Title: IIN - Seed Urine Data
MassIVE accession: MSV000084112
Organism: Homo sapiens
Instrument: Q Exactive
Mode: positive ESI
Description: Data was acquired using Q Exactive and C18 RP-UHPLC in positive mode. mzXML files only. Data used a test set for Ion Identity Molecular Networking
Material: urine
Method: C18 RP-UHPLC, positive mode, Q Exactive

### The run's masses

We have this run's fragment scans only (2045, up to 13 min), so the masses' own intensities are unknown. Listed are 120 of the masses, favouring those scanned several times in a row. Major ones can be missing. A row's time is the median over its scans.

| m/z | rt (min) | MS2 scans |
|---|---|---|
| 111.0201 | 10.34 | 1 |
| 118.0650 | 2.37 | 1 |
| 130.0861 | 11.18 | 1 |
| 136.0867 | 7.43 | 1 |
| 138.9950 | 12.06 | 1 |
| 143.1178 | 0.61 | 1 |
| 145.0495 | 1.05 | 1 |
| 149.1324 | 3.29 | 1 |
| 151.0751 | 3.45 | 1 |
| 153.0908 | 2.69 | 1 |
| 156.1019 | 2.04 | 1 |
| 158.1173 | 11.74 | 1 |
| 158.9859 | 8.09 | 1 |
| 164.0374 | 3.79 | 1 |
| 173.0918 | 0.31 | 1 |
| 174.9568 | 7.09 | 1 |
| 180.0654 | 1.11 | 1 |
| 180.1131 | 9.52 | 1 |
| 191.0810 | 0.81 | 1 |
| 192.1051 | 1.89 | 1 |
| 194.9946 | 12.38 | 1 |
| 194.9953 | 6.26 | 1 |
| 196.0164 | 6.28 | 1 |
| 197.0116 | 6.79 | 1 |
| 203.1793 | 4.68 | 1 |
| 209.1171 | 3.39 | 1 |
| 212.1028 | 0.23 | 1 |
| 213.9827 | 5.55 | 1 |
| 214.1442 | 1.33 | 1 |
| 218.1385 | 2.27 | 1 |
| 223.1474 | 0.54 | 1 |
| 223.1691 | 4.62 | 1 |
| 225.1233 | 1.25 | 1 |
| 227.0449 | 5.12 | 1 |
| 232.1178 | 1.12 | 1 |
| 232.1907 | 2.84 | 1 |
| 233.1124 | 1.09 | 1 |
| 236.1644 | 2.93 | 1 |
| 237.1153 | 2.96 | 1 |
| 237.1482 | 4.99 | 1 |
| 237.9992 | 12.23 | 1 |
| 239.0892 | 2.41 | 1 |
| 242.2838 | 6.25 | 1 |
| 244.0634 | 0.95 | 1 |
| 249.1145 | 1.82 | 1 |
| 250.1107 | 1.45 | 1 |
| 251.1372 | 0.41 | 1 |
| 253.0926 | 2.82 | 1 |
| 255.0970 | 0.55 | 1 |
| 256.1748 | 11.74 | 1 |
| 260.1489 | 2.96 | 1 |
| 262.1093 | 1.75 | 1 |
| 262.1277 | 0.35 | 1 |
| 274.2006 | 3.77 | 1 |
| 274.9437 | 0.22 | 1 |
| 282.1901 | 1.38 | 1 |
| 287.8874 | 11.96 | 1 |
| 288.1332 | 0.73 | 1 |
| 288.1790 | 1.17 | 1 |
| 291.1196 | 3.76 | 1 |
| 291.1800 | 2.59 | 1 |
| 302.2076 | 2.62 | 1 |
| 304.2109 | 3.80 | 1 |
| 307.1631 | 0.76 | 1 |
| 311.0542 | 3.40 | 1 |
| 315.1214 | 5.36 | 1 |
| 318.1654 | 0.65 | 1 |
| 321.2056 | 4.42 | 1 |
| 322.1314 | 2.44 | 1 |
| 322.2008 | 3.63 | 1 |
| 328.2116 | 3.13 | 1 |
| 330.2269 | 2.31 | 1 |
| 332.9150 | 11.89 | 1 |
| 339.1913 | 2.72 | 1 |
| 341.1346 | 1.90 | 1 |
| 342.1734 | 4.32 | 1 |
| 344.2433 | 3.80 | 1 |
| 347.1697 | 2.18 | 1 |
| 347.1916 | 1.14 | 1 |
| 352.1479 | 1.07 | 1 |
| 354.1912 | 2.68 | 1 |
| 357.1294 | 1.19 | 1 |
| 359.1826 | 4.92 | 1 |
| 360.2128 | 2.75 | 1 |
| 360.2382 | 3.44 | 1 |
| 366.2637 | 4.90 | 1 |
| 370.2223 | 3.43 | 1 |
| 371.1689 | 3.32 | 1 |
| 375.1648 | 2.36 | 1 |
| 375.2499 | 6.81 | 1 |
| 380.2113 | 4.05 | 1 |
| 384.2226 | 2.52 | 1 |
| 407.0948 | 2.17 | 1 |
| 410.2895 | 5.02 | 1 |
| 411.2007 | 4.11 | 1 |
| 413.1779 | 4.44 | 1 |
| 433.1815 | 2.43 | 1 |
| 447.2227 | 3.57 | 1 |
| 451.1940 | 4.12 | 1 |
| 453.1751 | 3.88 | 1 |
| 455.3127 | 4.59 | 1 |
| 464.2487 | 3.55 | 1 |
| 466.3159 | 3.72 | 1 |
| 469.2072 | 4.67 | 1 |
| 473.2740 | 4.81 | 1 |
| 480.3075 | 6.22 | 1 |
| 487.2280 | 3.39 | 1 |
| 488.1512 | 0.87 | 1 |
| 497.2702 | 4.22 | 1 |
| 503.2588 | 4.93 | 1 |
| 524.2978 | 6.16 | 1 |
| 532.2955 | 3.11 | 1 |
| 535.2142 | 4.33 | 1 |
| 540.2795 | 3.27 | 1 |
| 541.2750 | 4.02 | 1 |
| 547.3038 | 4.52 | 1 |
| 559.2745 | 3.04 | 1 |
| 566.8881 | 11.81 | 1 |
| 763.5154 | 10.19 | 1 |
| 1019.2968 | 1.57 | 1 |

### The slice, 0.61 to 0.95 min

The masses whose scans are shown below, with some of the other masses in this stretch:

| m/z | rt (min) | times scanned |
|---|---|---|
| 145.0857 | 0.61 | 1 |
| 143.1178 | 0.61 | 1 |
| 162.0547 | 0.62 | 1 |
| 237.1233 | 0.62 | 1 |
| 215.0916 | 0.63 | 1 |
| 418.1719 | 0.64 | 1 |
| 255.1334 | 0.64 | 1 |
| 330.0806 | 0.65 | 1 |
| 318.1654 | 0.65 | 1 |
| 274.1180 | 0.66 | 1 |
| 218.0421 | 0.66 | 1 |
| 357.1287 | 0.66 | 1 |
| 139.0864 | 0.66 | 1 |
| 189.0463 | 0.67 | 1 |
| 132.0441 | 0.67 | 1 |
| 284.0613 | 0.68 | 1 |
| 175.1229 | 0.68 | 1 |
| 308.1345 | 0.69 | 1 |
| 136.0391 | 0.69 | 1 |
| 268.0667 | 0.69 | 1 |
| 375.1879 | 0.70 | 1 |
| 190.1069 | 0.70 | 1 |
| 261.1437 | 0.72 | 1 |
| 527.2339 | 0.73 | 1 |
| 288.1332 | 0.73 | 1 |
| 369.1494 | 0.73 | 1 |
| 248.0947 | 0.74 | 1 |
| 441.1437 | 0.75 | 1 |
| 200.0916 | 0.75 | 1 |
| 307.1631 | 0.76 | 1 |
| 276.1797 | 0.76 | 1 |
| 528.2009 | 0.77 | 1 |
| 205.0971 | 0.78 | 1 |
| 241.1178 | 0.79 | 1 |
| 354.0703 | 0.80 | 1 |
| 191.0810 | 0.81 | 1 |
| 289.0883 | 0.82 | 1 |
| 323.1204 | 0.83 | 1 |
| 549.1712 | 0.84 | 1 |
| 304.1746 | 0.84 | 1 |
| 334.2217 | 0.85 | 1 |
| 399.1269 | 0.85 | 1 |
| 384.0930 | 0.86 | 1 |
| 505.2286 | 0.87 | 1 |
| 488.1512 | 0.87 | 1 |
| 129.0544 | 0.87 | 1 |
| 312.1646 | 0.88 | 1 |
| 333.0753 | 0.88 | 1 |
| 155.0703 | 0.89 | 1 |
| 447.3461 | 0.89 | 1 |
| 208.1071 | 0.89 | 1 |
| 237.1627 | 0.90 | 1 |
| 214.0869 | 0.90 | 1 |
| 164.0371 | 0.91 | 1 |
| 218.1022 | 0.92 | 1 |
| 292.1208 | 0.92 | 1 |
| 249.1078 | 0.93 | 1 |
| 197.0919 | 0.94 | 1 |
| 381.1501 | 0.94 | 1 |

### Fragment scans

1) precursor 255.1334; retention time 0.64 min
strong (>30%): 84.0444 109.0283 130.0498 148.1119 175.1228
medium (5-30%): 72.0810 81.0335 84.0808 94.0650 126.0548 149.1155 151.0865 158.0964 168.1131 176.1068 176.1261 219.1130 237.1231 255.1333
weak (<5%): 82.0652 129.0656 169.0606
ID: Ion C12H19N2O4+, likely [M+H]+ of C12H18N2O4; structure open.
Structure candidates for C12H18N2O4 [M+H]+, most likely first: pyrraline, NC(CCCCn1c(C=O)ccc1CO)C(=O)O (0.21) | CCC=CC=CC(=O)NC(CCC(N)=O)C(=O)O (in silico) (0.03) | none of these (0.76)
Peak assignments: 72.0810 = C4H10N+ loss of C8H9NO4 | 81.0335 = C5H5O+ loss of C7H14N2O3 | 82.0652 = C5H8N+ loss of C7H11NO4 | 84.0444 = C4H6NO+ loss of C8H13NO3 | 84.0808 = C5H10N+ loss of C7H9NO4 | 94.0650 = C6H8N+ loss of C6H11NO4 | 109.0283 = C6H5O2+ loss of C6H14N2O2 | 126.0548 = C6H8NO2+ loss of C6H11NO2 | 129.0656 = C5H9N2O2+ loss of C7H10O2 | 130.0498 = C5H8NO3+ loss of C7H11NO | 148.1119 = C10H14N+ loss of C2H5NO4 | 151.0865 = C8H11N2O+ loss of C4H8O3 | 158.0964 = C11H12N+ | 169.0606 = C7H9N2O3+ loss of C5H10O | 175.1228 = C11H15N2+ loss of CH4O4 | 176.1068 = C11H14NO+ loss of CH5NO3 | 219.1130 = C12H15N2O2+ loss of 2 H2O | 237.1231 = C12H17N2O3+ loss of H2O | 255.1333 = precursor

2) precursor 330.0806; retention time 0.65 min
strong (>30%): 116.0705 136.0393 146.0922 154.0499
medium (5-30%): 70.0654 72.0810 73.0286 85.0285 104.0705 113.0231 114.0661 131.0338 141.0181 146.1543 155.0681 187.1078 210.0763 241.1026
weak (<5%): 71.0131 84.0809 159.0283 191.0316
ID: Ion C13H16NO9+, likely [M+H]+ of C13H15NO9; structure open. Class: Organooxygen compounds.
Peak assignments: 70.0654 = C4H8N+ | 72.0810 = C4H10N+ | 73.0286 = C3H5O2+ | 85.0285 = C4H5O2+ | 104.0705 = C4H10NO2+ | 113.0231 = C5H5O3+ | 116.0705 = C5H10NO2+ | 131.0338 = C5H7O4+ loss of C8H9NO5 | 136.0393 = C7H6NO2+ loss of C6H10O7 | 141.0181 = C6H5O4+ loss of C7H11NO5 | 154.0499 = C7H8NO3+ loss of C6H8O6 | 159.0283 = C6H7O5+ loss of C7H9NO4 | 210.0763 = C10H12NO4+ loss of C3H4O5

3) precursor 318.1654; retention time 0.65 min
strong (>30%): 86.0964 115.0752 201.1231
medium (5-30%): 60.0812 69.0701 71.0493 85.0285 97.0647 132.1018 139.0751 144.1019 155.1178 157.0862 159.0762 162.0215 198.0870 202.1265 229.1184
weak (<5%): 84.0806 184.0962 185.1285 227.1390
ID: Ion C13H24N3O6+, likely [M+H]+ of C13H23N3O6; structure open.
Peak assignments: 60.0812 = C3H10N+ | 69.0701 = C5H9+ | 71.0493 = C4H7O+ | 84.0806 = C5H10N+ | 85.0285 = C4H5O2+ | 86.0964 = C5H12N+ | 97.0647 = C6H9O+ | 115.0752 = C6H11O2+ | 132.1018 = C6H14NO2+ loss of C7H10N2O4 | 139.0751 = C8H11O2+ loss of C5H13N3O4 | 144.1019 = C7H14NO2+ loss of C6H10N2O4 | 155.1178 = C8H15N2O+ loss of C5H9NO5 | 157.0862 = C8H13O3+ loss of C5H11N3O3 | 159.0762 = C6H11N2O3+ loss of C7H13NO3 | 184.0962 = C9H14NO3+ loss of C4H10N2O3 | 185.1285 = C9H17N2O2+ loss of C4H7NO4 | 198.0870 = C8H12N3O3+ loss of C5H12O3 | 201.1231 = C9H17N2O3+ loss of C4H7NO3 | 227.1390 = C11H19N2O3+ loss of C2H5NO3 | 229.1184 = C10H17N2O4+ loss of C3H7NO2

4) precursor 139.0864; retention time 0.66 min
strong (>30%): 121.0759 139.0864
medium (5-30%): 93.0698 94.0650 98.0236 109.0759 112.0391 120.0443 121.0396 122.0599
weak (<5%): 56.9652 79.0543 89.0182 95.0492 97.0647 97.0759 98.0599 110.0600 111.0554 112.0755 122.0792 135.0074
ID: Ion C7H11N2O+, likely [M+H]+ of C7H10N2O; structure open.
Peak assignments: 94.0650 = C6H8N+ loss of CH3NO | 95.0492 = C6H7O+ loss of CH4N2 | 98.0599 = C5H8NO+ loss of C2H3N | 109.0759 = C6H9N2+ loss of CH2O | 111.0554 = C5H7N2O+ loss of C2H4 | 121.0759 = C7H9N2+ loss of H2O | 122.0599 = C7H8NO+ loss of NH3 | 139.0864 = precursor

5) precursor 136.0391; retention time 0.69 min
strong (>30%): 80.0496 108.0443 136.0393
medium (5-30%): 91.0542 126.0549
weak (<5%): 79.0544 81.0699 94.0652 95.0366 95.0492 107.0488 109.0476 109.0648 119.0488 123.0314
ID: Composition C7H6NO2+; not identified further.
Peak assignments: 80.0496 = C5H6N+ loss of C2O2 | 108.0443 = C6H6NO+ loss of CO | 136.0393 = precursor

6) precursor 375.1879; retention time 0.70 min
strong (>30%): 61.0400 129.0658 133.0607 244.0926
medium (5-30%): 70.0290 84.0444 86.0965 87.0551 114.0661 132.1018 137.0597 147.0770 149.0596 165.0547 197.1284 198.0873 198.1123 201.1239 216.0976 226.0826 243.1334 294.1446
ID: Ion C15H27N4O7+, likely [M+H]+ of C15H26N4O7; structure open.
Peak assignments: 70.0290 = C3H4NO+ | 84.0444 = C4H6NO+ | 86.0965 = C5H12N+ | 87.0551 = C3H7N2O+ | 114.0661 = C4H8N3O+ | 129.0658 = C5H9N2O2+ | 132.1018 = C6H14NO2+ | 133.0607 = C4H9N2O3+ | 137.0597 = C8H9O2+ | 147.0770 = C5H11N2O3+ | 149.0596 = C9H9O2+ | 165.0547 = C9H9O3+ | 197.1284 = C10H17N2O2+ loss of C5H10N2O5 | 198.0873 = C8H12N3O3+ loss of C7H15NO4 | 198.1123 = C10H16NO3+ loss of C5H11N3O4 | 201.1239 = C9H17N2O3+ loss of C6H10N2O4 | 216.0976 = C8H14N3O4+ loss of C7H13NO3 | 226.0826 = C9H12N3O4+ loss of C6H15NO3 | 243.1334 = C11H19N2O4+ loss of C4H8N2O3 | 244.0926 = C9H14N3O5+ loss of C6H13NO2 | 294.1446 = C14H20N3O4+

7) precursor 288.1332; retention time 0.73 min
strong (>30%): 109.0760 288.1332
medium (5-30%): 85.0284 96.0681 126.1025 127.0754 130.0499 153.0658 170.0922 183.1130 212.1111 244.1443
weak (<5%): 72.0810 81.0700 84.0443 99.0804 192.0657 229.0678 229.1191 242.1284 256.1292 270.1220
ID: Composition C15H18N3O3+; not identified further.
Peak assignments: 72.0810 = C4H10N+ | 81.0700 = C6H9+ | 84.0443 = C4H6NO+ | 85.0284 = C4H5O2+ | 99.0804 = C6H11O+ loss of C9H7N3O2 | 109.0760 = C6H9N2+ loss of C9H9NO3 | 126.1025 = C6H12N3+ loss of C9H6O3 | 127.0754 = C7H11O2+ loss of C8H7N3O | 130.0499 = C5H8NO3+ loss of C10H10N2 | 153.0658 = C7H9N2O2+ loss of C8H9NO | 170.0922 = C7H12N3O2+ loss of C8H6O | 183.1130 = C9H15N2O2+ loss of C6H3NO | 242.1284 = C14H16N3O+ loss of CH2O2 | 244.1443 = C14H18N3O+ loss of CO2 | 288.1332 = precursor

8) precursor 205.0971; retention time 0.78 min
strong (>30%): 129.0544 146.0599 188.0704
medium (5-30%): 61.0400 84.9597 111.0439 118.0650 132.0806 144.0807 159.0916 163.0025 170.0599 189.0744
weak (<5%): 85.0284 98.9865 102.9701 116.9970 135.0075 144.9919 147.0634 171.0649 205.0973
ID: Composition C11H13N2O2+; not identified further. Class: Indoles and derivatives.
Peak assignments: 111.0439 = C6H7O2+ loss of C5H6N2 | 118.0650 = C8H8N+ loss of C3H5NO2 | 132.0806 = C9H10N+ loss of C2H3NO2 | 144.0807 = C10H10N+ loss of CH3NO2 | 146.0599 = C9H8NO+ loss of C2H5NO | 159.0916 = C10H11N2+ loss of CH2O2 | 170.0599 = C11H8NO+ loss of H2O + NH3 | 188.0704 = C11H10NO2+ loss of NH3 | 205.0973 = precursor

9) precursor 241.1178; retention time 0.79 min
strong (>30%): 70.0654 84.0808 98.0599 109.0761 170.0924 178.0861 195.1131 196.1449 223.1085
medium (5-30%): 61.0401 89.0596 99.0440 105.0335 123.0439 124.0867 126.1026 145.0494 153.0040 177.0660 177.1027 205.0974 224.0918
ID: Ion C11H17N2O4+, likely [M+H]+ of C11H16N2O4; structure open. Class: Carboxylic acids and derivatives.
Peak assignments: 70.0654 = C4H8N+ loss of C7H9NO4 | 84.0808 = C5H10N+ loss of C6H7NO4 | 89.0596 = C4H9O2+ loss of C7H8N2O2 | 98.0599 = C5H8NO+ loss of C6H9NO3 | 99.0440 = C5H7O2+ loss of C6H10N2O2 | 105.0335 = C7H5O+ loss of C4H12N2O3 | 109.0761 = C6H9N2+ loss of C5H8O4 | 123.0439 = C7H7O2+ loss of C4H10N2O2 | 145.0494 = C6H9O4+ loss of C5H8N2 | 177.0660 = C9H9N2O2+ | 177.1027 = C10H13N2O+ loss of CH2O2 + H2O | 178.0861 = C10H12NO2+ loss of CH5NO2 | 195.1131 = C10H15N2O2+ loss of CH2O2 | 205.0974 = C11H13N2O2+ loss of 2 H2O | 223.1085 = C11H15N2O3+ loss of H2O | 224.0918 = C11H14NO4+ loss of NH3

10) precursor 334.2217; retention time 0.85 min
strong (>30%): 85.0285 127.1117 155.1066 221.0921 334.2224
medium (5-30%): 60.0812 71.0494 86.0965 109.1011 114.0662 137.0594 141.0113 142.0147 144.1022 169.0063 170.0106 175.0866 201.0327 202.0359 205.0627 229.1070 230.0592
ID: Fragments are those of a acylcarnitine. Mass fits CAR 9:0;O2, C16H31NO6, as [M+H]+.
Peak assignments: 60.0812 = C3H10N+ | 71.0494 = C4H7O+ | 85.0285 = C4H5O2+ | 86.0965 = C5H12N+ | 109.1011 = C8H13+ | 127.1117 = C8H15O+ | 137.0594 = C8H9O2+ | 144.1022 = C7H14NO2+ loss of C9H18O4 | 155.1066 = C9H15O2+ loss of C7H17NO4 | 334.2224 = precursor

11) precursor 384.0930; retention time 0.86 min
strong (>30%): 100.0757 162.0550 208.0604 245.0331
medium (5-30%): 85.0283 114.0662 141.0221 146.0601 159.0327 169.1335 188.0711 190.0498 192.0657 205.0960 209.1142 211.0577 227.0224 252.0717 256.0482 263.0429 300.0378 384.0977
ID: Tentative composition C16H18NO10+. A better scan would help confirm this.
Peak assignments: 85.0283 = C4H5O2+ | 100.0757 = C5H10NO+ | 146.0601 = C9H8NO+ | 162.0550 = C9H8NO2+ | 188.0711 = C11H10NO2+ loss of C5H8O8 | 190.0498 = C10H8NO3+ loss of C6H10O7 | 192.0657 = C10H10NO3+ loss of C6H8O7 | 208.0604 = C10H10NO4+ loss of C6H8O6 | 252.0717 = C8H14NO8+ loss of C8H4O2 | 263.0429 = C12H9NO6+•

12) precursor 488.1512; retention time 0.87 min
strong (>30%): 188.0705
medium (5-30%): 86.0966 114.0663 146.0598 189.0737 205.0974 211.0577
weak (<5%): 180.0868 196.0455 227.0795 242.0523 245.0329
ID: By mass alone: 114.0663 C4H8N3O+, 86.0966 C5H12N+. Candidate ion formulas, none certain: C19H26N3O12+ 0.09. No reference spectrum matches.

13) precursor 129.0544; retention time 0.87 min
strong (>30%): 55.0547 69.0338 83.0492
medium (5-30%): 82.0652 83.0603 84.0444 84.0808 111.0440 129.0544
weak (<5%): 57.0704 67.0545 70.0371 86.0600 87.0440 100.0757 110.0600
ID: Neutral losses: H2O to 111.0440, CH2O2 to 83.0492, C2H4O2 to 69.0338, C2H2O3 to 55.0547. By mass alone: 111.0440 C6H7O2+, 84.0444 C4H6NO+, 83.0603 C4H7N2+, 83.0492 C5H7O+, 69.0338 C4H5O+, 55.0547 C4H7+. Often a marker: 84.0444 (glutamate or glutamine fragment); isomers are possible. Formula: undetermined. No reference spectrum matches.

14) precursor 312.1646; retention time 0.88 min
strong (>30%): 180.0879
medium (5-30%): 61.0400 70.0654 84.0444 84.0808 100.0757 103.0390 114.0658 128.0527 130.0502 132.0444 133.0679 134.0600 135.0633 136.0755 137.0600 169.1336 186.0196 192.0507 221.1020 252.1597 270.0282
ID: Composition C12H26NO8+; not identified further. A better scan would help confirm this.

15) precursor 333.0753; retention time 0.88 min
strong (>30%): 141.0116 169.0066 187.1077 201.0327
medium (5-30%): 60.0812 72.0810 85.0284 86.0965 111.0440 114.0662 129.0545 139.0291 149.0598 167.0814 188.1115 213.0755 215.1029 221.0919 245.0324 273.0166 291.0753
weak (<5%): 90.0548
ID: [M+H]+ of C12H16N2O7S, probably COC(=O)Cc1cn(C2OC(CO)C(O)C2O)c(=S)[nH]c1=O.
Structure candidates, most likely first: COC(=O)Cc1cn(C2OC(CO)C(O)C2O)c(=S)[nH]c1=O as [M+H]+ (0.71) | COC(=O)CSc1[nH]c(=O)cc[n+]1C1OC(CO)C(O)C1O as [M+H]+ (0.04) | none of these (0.25)
Peak assignments: 60.0812 = C3H10N+ | 72.0810 = C4H10N+ | 85.0284 = C4H5O2+ | 86.0965 = C5H12N+ | 90.0548 = C3H8NO2+ | 111.0440 = C6H7O2+ | 129.0545 = C6H9O3+ | 141.0116 = C5H5N2OS+ loss of C7H12O6 | 149.0598 = C9H9O2+ loss of C3H8N2O5S | 167.0814 = C8H11N2O2+ loss of C4H6O5S | 169.0066 = C6H5N2O2S+ loss of C6H12O5 | 187.1077 = C8H15N2O3+ loss of C4H2O4S | 201.0327 = C7H9N2O3S+ from *n1cc(CC(=O)OC)c(=O)[nH]c1=S | 213.0755 = C10H13O5+ loss of C2H4N2O2S | 215.1029 = C9H15N2O4+ loss of C3H2O3S | 221.0919 = C11H13N2O3+ loss of CH4O4S | 273.0166 = C9H9N2O6S+ loss of C3H8O

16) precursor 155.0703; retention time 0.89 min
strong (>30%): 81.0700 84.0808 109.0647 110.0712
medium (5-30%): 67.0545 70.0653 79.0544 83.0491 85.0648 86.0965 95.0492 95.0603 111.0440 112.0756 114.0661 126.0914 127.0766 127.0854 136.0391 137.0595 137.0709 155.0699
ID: Neutral losses: H2O to 137.0595, CH2O2 to 109.0647, C2H2O3 to 81.0700. By mass alone: 114.0661 C4H8N3O+, 111.0440 C6H7O2+, 110.0712 C5H8N3+, 109.0647 C7H9O+, 95.0603 C5H7N2+, 95.0492 C6H7O+, 85.0648 C5H9O+, 83.0491 C5H7O+, 81.0700 C6H9+, 79.0544 C6H7+, 67.0545 C5H7+. Often a marker: 110.0712 (histidine immonium); isomers are possible. Formula: undetermined. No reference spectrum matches.

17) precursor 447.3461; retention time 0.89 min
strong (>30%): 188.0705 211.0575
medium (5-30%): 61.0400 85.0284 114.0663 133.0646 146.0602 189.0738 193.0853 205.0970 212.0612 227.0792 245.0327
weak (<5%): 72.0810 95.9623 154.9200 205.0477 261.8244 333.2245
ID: By mass alone: 114.0663 C4H8N3O+, 85.0284 C4H5O2+. Formula: undetermined. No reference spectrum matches.

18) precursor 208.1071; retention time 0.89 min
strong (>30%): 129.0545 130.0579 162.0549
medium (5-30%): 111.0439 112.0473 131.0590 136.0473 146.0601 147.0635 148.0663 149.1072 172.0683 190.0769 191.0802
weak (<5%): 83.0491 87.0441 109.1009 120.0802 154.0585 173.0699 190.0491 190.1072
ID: By mass alone: 149.1072 C9H13N2+, 129.0545 C6H9O3+, 111.0439 C6H7O2+. Formula: undetermined. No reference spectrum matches.

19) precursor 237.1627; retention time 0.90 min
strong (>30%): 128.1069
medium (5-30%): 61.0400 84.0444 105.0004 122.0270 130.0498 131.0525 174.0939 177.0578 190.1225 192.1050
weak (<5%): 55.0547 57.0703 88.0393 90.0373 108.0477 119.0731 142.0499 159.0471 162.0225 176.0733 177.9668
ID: Neutral losses: C2H7N to 192.1050. Candidate ion formulas, none certain: C10H25N2O2S+ 0.13. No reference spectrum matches.

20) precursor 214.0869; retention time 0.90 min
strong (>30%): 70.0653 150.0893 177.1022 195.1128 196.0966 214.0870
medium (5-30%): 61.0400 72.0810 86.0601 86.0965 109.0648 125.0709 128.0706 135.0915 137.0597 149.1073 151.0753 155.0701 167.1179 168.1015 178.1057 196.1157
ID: Tentative composition C8H17NNaO2S+. Another ion of the same compound would help confirm this.

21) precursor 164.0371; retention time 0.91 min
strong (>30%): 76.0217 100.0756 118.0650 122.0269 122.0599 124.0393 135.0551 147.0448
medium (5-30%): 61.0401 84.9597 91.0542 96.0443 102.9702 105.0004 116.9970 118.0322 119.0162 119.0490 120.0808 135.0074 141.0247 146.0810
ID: Ion C5H10NO3S+, likely [M+H]+ of C5H9NO3S; structure open. Much of the strong signal is not assigned to this ion.

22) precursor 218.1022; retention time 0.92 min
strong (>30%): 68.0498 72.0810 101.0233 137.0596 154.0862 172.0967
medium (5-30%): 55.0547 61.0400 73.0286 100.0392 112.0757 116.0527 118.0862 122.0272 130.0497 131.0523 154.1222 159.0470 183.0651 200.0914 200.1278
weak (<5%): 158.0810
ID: Composition C9H16NO5+; not identified further.
Peak assignments: 55.0547 = C4H7+ loss of C5H9NO5 | 68.0498 = C4H6N+ loss of C5H10O5 | 72.0810 = C4H10N+ loss of C5H6O5 | 73.0286 = C3H5O2+ loss of C6H11NO3 | 100.0392 = C4H6NO2+ loss of C5H10O3 | 101.0233 = C4H5O3+ loss of C5H11NO2 | 112.0757 = C6H10NO+ loss of C3H6O4 | 118.0862 = C5H12NO2+ loss of C4H4O3 | 130.0497 = C5H8NO3+ loss of C4H8O2 | 137.0596 = C8H9O2+ | 154.0862 = C8H12NO2+ loss of CH2O2 + H2O | 158.0810 = C7H12NO3+ loss of C2H4O2 | 172.0967 = C8H14NO3+ loss of CH2O2 | 183.0651 = C9H11O4+ loss of H2O + NH3 | 200.0914 = C9H14NO4+ loss of H2O

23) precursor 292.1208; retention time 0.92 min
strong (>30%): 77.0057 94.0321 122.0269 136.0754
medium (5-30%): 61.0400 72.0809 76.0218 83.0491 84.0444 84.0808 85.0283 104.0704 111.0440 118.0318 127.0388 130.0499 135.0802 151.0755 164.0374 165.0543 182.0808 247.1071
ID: Candidate ion formulas, none certain: C12H22NO5S+ 0.81. If right, neutral C12H21NO5S, [M+H]+. Assuming C12H22NO5S+: fragment formulas: 182.0808 C9H12NO3+, 165.0543 C9H9O3+, 164.0374 C5H10NO3S+, 151.0755 C9H11O2+, 136.0754 C8H10NO+, 135.0802 C9H11O+, 130.0499 C5H8NO3+, 127.0388 C6H7O3+, 122.0269 C3H8NO2S+, 118.0318 C4H8NOS+, 111.0440 C6H7O2+, 104.0704 C4H10NO2+, 94.0321 C2H8NOS+, 85.0283 C4H5O2+, 84.0808 C5H10N+, 84.0444 C4H6NO+, 83.0491 C5H7O+, 77.0057 C2H5OS+, 76.0218 C2H6NS+, 72.0809 C4H10N+. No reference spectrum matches.

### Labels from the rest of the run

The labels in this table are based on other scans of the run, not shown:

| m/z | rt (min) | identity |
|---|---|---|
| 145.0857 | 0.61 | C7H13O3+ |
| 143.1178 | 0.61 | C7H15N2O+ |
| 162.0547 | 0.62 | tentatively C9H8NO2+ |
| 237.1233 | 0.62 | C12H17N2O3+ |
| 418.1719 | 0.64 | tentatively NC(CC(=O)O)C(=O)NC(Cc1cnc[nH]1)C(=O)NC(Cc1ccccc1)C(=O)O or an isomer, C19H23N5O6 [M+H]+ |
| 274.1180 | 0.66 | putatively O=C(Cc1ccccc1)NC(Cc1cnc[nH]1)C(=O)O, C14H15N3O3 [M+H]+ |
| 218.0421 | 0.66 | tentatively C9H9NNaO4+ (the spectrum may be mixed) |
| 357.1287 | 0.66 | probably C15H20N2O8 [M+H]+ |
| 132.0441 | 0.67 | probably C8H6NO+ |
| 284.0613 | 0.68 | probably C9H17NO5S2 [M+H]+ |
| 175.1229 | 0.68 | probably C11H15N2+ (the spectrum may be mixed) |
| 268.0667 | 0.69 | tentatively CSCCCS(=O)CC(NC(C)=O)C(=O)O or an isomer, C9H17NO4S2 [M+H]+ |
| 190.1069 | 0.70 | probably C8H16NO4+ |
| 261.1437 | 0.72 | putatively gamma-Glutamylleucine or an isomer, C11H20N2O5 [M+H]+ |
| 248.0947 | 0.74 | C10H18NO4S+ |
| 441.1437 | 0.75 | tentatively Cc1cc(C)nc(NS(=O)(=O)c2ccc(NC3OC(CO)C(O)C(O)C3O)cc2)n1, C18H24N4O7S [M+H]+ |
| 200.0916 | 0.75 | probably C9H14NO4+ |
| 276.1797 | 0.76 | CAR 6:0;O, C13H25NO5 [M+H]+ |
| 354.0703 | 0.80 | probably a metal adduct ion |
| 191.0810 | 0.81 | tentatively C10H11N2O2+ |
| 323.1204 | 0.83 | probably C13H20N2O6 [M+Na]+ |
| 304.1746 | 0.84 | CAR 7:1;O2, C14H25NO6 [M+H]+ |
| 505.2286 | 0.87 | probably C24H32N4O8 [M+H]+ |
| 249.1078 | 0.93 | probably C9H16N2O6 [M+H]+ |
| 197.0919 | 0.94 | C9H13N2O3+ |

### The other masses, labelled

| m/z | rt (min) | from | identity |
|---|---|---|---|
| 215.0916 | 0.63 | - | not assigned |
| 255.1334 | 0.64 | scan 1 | probably C12H18N2O4 [M+H]+ |
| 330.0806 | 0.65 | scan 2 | probably C13H15NO9 [M+H]+ |
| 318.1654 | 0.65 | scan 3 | probably C13H23N3O6 [M+H]+ |
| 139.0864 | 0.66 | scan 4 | probably C7H10N2O [M+H]+ |
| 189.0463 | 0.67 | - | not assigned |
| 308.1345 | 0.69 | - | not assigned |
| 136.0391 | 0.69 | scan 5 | C7H6NO2+ |
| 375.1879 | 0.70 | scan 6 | probably C15H26N4O7 [M+H]+ |
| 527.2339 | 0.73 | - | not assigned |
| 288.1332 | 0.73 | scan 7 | C15H18N3O3+ |
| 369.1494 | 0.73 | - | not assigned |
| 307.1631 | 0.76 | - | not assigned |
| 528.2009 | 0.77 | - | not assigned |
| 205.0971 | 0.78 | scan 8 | C11H13N2O2+ |
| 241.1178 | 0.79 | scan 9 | probably C11H16N2O4 [M+H]+ |
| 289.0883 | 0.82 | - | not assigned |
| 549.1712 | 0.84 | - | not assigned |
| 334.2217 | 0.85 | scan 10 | CAR 9:0;O2, C16H31NO6 [M+H]+ |
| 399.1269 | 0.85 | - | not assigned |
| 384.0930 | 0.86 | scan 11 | tentatively C16H18NO10+ |
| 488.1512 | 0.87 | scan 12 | not assigned |
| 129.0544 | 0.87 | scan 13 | not assigned |
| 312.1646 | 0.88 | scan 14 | probably C12H26NO8+ |
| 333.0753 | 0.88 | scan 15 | likely COC(=O)Cc1cn(C2OC(CO)C(O)C2O)c(=S)[nH]c1=O, C12H16N2O7S [M+H]+ |
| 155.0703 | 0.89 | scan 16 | not assigned |
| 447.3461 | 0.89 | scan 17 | not assigned |
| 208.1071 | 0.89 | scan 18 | not assigned |
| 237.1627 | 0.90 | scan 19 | not assigned |
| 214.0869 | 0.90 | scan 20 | tentatively C8H17NNaO2S+ |
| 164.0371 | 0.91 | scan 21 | probably C5H9NO3S [M+H]+ (the spectrum may be mixed) |
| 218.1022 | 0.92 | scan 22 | C9H16NO5+ |
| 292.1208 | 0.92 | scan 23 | not assigned |
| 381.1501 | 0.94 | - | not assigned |